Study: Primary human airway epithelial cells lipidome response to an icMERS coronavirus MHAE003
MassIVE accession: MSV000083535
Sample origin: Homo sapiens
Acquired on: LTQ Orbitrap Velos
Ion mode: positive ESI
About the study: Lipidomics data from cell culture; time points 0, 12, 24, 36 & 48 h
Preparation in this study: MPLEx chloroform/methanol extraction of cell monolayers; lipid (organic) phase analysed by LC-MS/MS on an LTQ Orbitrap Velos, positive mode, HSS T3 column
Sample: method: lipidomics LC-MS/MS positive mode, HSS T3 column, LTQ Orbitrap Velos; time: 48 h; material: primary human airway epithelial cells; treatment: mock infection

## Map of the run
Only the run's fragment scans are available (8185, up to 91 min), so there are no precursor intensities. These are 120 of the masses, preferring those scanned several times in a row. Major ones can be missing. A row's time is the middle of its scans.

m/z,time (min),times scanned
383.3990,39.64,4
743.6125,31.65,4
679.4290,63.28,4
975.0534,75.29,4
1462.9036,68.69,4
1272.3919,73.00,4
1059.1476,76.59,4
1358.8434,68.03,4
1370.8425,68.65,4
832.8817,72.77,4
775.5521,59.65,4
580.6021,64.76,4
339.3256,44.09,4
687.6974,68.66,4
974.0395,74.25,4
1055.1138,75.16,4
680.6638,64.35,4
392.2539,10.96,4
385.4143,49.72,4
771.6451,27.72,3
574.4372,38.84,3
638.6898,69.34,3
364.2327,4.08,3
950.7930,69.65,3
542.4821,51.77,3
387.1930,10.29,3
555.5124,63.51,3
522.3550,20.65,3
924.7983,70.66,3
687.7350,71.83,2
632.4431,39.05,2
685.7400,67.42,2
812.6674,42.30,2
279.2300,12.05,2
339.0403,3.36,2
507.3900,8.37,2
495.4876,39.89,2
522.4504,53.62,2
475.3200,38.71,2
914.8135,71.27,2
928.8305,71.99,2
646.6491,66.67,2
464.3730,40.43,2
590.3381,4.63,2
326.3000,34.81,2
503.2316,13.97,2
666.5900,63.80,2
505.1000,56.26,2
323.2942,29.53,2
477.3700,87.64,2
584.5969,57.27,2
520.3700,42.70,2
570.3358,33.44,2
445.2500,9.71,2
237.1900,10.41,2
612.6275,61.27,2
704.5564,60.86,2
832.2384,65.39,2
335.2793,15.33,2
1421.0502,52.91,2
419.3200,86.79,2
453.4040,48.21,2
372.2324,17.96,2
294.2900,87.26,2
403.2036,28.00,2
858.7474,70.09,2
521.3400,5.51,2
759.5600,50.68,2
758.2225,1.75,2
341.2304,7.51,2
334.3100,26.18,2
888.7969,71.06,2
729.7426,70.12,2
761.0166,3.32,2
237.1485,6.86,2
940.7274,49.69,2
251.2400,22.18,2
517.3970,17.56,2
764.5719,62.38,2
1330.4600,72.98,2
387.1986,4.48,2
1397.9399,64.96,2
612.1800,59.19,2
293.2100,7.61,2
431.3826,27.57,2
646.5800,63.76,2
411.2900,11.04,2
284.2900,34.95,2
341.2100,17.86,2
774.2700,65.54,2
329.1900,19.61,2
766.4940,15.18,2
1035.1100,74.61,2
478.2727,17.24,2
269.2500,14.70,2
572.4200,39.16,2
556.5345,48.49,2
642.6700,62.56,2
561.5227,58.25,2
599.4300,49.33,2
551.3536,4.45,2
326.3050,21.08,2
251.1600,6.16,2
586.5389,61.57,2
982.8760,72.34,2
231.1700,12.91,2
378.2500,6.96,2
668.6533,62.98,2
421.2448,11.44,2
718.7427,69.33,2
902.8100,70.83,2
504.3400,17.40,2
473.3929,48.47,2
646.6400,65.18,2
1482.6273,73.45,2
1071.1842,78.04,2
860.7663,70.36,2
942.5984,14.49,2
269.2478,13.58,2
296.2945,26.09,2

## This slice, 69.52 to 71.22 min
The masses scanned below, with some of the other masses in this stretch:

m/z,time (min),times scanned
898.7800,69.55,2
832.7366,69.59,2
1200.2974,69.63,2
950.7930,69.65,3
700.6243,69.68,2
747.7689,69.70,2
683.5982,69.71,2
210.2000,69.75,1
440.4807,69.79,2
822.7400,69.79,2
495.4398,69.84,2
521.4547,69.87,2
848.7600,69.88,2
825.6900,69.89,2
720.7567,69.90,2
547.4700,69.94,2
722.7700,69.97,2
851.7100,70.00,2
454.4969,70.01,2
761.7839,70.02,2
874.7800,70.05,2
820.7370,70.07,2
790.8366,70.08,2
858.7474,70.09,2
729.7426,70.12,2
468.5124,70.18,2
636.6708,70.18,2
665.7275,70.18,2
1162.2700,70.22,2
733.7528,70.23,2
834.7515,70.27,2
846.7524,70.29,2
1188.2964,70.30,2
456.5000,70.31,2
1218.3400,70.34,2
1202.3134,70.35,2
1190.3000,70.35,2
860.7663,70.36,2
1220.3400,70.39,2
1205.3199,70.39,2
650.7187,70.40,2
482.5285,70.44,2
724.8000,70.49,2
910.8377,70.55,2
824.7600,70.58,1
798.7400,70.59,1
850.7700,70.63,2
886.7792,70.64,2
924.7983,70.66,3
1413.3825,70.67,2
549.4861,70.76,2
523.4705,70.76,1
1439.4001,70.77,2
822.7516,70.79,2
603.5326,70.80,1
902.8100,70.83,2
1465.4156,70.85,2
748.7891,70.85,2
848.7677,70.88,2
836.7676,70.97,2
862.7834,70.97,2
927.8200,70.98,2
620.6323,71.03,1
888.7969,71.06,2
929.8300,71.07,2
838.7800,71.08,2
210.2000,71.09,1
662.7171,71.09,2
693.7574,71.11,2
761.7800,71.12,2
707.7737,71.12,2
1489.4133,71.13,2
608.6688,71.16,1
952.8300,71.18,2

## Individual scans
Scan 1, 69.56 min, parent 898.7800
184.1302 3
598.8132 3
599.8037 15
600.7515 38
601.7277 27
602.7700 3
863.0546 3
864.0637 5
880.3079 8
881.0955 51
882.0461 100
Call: Ion formula C57H104NO6+; adduct and structure open. A better scan would help confirm this. Some main peaks are unassigned, so the spectrum may be mixed.

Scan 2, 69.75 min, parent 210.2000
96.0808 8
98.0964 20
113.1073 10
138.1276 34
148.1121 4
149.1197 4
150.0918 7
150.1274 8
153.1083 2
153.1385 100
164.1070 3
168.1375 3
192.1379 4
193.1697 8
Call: Formula: undetermined. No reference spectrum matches.

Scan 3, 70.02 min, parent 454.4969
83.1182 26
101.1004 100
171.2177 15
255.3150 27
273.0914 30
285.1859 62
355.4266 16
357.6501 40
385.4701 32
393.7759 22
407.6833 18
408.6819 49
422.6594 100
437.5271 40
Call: Ion formula C30H64NO+; adduct and structure open. A better scan would help confirm this. Some main peaks are unassigned, so the spectrum may be mixed.

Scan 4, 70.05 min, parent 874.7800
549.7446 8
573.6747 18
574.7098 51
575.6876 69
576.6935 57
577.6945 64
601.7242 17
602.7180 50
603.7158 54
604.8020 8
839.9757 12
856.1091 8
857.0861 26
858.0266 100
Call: Best ion formula, uncertain: C55H104NO6+. A better scan would help confirm this.

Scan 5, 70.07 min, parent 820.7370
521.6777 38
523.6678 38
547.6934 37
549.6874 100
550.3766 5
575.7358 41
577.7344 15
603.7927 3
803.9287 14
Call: Ion formula C51H98NO6+; adduct and structure open. A better scan would help confirm this.

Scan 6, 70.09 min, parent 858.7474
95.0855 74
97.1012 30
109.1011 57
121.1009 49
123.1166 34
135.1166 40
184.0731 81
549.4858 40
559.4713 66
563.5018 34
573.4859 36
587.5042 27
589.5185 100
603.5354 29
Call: Small ions: 135.1166 C10H15+, 123.1166 C9H15+, 121.1009 C9H13+, 109.1011 C8H13+, 97.1012 C7H13+, 95.0855 C7H11+. Formula: undetermined. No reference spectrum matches.

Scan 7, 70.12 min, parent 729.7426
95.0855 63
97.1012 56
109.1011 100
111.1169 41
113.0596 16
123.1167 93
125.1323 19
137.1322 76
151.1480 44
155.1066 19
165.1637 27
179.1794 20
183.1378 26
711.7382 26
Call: Small ions: 165.1637 C12H21+, 151.1480 C11H19+, 137.1322 C10H17+, 125.1323 C9H17+, 123.1167 C9H15+, 111.1169 C8H15+, 109.1011 C8H13+, 97.1012 C7H13+, 95.0855 C7H11+. Ranked ion formulas (unconfirmed): C50H97O2+ 0.31. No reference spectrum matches.

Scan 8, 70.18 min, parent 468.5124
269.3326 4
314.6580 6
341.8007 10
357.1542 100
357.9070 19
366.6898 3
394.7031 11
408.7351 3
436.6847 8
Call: Ion formula C31H66NO+; adduct and structure open. A better scan would help confirm this.

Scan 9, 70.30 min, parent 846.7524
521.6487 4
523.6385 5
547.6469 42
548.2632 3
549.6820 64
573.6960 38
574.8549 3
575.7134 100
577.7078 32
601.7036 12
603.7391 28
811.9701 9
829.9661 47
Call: Best ion formula, uncertain: C53H100NO6+.

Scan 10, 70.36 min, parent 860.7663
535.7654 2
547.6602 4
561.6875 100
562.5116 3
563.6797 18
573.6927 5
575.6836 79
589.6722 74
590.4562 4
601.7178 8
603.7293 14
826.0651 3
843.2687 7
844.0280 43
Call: Ion formula C54H102NO6+; adduct and structure open. A better scan would help confirm this.

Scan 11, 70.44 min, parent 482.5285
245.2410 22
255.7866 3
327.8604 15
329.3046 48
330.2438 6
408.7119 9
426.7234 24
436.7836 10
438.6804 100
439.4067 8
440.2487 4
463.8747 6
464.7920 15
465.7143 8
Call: Ion formula C32H68NO+; adduct and structure open. A better scan would help confirm this.

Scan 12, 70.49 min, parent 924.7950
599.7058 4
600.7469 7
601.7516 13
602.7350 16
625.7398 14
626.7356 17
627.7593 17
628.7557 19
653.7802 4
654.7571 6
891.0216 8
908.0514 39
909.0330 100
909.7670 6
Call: Best ion formula, uncertain: C59H106NO6+. A better scan would help confirm this. Some main peaks are unassigned, so the spectrum may be mixed.

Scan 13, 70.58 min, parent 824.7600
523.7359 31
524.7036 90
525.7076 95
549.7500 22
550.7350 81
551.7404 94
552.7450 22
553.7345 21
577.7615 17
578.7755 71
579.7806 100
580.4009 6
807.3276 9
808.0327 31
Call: Best ion formula, uncertain: C51H100NO6+. The selected precursor is its M+2 isotope peak.

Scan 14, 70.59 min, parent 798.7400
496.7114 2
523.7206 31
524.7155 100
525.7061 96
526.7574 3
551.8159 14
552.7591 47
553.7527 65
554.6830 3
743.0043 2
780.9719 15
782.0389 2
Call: Best ion formula, uncertain: C49H98NO6+. The selected precursor is its M+2 isotope peak.

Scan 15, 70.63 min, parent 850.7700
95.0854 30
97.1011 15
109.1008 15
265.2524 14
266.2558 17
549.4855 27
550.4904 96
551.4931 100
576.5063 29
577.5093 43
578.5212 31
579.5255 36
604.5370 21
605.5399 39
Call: Small ions: 109.1008 C8H13+, 97.1011 C7H13+, 95.0854 C7H11+. Formula: undetermined. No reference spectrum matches.

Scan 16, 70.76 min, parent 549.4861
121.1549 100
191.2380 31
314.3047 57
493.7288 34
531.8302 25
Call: Ion formula C35H65O4+; adduct and structure open. A better scan would help confirm this.

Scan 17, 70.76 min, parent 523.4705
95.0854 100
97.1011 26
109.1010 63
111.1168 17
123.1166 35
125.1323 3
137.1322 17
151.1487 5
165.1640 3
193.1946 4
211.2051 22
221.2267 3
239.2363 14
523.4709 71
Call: Best ion formula, uncertain: C33H63O4+.
Peaks:
m/z 523.4709 C33H63O4+ (precursor)
m/z 239.2363 C16H31O+
m/z 211.2051 C14H27O+
m/z 193.1946 C14H25+
m/z 151.1487 C11H19+
m/z 137.1322 C10H17+
m/z 123.1166 C9H15+
m/z 111.1168 C8H15+
m/z 109.1010 C8H13+
m/z 97.1011 C7H13+
m/z 95.0854 C7H11+

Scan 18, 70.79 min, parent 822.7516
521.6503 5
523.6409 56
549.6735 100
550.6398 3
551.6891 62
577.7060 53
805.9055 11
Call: Ion formula C51H100NO6+; adduct and structure open. A better scan would help confirm this.

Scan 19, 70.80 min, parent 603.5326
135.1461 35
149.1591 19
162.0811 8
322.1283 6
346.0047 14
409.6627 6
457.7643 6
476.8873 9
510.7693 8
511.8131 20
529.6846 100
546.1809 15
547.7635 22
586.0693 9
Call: Best ion formula, uncertain: C39H71O4+. A better scan would help confirm this.

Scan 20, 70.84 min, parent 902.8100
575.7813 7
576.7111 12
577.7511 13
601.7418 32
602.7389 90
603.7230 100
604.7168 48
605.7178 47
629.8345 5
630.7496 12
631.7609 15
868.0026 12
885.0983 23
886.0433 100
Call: Best ion formula, uncertain: C57H108NO6+. A better scan would help confirm this.

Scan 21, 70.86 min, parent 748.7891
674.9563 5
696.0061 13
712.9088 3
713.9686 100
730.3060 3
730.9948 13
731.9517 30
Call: Best ion formula, uncertain: C50H102NO2+. A better scan would help confirm this. Some main peaks are unassigned, so the spectrum may be mixed.

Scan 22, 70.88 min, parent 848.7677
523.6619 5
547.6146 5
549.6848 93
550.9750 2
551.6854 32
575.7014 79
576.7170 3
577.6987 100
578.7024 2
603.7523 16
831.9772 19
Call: Ion formula C53H102NO6+; adduct and structure open. A better scan would help confirm this.

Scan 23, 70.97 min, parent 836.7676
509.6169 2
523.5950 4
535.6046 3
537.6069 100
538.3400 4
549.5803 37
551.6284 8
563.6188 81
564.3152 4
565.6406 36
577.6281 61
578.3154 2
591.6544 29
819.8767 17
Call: Ion formula C52H102NO6+; adduct and structure open. A better scan would help confirm this.

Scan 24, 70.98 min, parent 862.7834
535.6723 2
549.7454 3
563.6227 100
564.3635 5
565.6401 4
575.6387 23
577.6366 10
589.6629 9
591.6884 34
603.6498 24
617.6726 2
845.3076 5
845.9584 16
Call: Best ion formula, uncertain: C54H104NO6+.

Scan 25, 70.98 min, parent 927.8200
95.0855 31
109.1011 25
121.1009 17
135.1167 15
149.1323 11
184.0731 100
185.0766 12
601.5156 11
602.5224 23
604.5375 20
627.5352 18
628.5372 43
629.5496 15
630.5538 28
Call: Small ions: 149.1323 C11H17+, 135.1167 C10H15+, 121.1009 C9H13+, 109.1011 C8H13+, 95.0855 C7H11+. Formula: undetermined. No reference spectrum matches.

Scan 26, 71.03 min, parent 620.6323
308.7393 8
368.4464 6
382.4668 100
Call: Best ion formula, uncertain: C41H82NO2+. A better scan would help confirm this.

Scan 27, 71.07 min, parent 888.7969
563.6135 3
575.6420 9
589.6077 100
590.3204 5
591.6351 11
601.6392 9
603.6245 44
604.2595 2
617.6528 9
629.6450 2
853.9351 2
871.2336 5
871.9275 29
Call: Ion formula C56H106NO6+; adduct and structure open. A better scan would help confirm this.

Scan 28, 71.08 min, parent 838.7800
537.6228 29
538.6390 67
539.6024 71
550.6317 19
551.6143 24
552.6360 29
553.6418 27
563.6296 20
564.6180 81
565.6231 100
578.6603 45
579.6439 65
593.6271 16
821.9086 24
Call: Best ion formula, uncertain: C52H104NO6+. A better scan would help confirm this.

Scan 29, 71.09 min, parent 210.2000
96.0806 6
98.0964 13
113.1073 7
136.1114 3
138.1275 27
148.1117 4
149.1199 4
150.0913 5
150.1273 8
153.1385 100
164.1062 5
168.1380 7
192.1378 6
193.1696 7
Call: Formula: undetermined. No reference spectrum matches.

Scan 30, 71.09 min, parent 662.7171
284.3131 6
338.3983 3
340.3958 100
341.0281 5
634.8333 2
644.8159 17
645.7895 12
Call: Ranked ion formulas (unconfirmed): C45H92NO+ 0.34. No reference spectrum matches.

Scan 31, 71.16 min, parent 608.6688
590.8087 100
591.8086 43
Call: Reads as inorganic or metal-containing ion. A better scan would help confirm this. Confidence 0.78.

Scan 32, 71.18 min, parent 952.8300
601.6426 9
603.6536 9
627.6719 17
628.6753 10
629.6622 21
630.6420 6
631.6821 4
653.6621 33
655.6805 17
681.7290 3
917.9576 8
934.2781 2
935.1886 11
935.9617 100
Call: Best ion formula, uncertain: C61H110NO6+. Some main peaks are unassigned, so the spectrum may be mixed.

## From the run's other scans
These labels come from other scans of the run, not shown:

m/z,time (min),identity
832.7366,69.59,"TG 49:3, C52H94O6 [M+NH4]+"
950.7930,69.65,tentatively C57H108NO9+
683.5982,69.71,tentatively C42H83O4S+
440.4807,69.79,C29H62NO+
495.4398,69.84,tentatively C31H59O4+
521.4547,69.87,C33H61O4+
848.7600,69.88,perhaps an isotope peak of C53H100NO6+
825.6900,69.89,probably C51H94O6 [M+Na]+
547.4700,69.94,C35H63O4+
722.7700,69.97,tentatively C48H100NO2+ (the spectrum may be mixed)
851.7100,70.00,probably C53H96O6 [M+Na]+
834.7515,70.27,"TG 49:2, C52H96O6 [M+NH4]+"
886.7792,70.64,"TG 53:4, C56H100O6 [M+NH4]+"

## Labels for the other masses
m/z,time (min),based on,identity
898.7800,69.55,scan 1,probably C57H104NO6+ (the spectrum may be mixed)
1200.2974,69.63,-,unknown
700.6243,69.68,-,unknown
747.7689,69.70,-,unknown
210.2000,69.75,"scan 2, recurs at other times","unknown (perhaps background, or a peak's tail)"
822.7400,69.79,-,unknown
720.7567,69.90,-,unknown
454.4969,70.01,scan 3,probably C30H64NO+ (the spectrum may be mixed)
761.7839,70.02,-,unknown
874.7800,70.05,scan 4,tentatively C55H104NO6+
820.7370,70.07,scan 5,probably C51H98NO6+
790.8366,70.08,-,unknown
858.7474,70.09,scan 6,unknown
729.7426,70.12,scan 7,unknown
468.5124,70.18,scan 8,probably C31H66NO+
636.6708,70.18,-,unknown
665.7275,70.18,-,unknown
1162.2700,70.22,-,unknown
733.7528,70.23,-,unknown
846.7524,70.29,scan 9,tentatively C53H100NO6+
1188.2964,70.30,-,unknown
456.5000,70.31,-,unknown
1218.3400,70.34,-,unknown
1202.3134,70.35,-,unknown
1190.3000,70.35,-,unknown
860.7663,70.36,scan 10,probably C54H102NO6+
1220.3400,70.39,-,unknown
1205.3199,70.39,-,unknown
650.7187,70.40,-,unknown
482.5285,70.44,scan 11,probably C32H68NO+
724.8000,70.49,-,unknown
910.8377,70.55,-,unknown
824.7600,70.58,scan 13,perhaps an isotope peak of C51H100NO6+
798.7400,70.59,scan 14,perhaps an isotope peak of C49H98NO6+
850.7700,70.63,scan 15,unknown
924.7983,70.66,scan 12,tentatively C59H106NO6+ (the spectrum may be mixed)
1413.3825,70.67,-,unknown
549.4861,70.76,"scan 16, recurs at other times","probably C35H65O4+ (perhaps background, or a peak's tail)"
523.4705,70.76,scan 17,tentatively C33H63O4+
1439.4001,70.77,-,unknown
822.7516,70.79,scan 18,probably C51H100NO6+
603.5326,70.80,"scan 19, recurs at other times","tentatively C39H71O4+ (perhaps background, or a peak's tail)"
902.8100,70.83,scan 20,tentatively C57H108NO6+
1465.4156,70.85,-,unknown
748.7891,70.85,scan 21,tentatively C50H102NO2+ (the spectrum may be mixed)
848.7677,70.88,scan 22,probably C53H102NO6+
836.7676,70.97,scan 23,probably C52H102NO6+
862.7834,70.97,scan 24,tentatively C54H104NO6+
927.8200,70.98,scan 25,unknown
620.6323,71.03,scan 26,tentatively C41H82NO2+
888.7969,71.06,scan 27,probably C56H106NO6+
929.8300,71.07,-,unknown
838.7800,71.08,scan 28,tentatively C52H104NO6+
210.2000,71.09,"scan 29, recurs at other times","unknown (perhaps background, or a peak's tail)"
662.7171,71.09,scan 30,unknown
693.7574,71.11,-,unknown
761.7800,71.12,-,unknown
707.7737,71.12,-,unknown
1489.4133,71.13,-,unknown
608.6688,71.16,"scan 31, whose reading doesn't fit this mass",unknown
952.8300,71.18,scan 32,tentatively C61H110NO6+ (the spectrum may be mixed)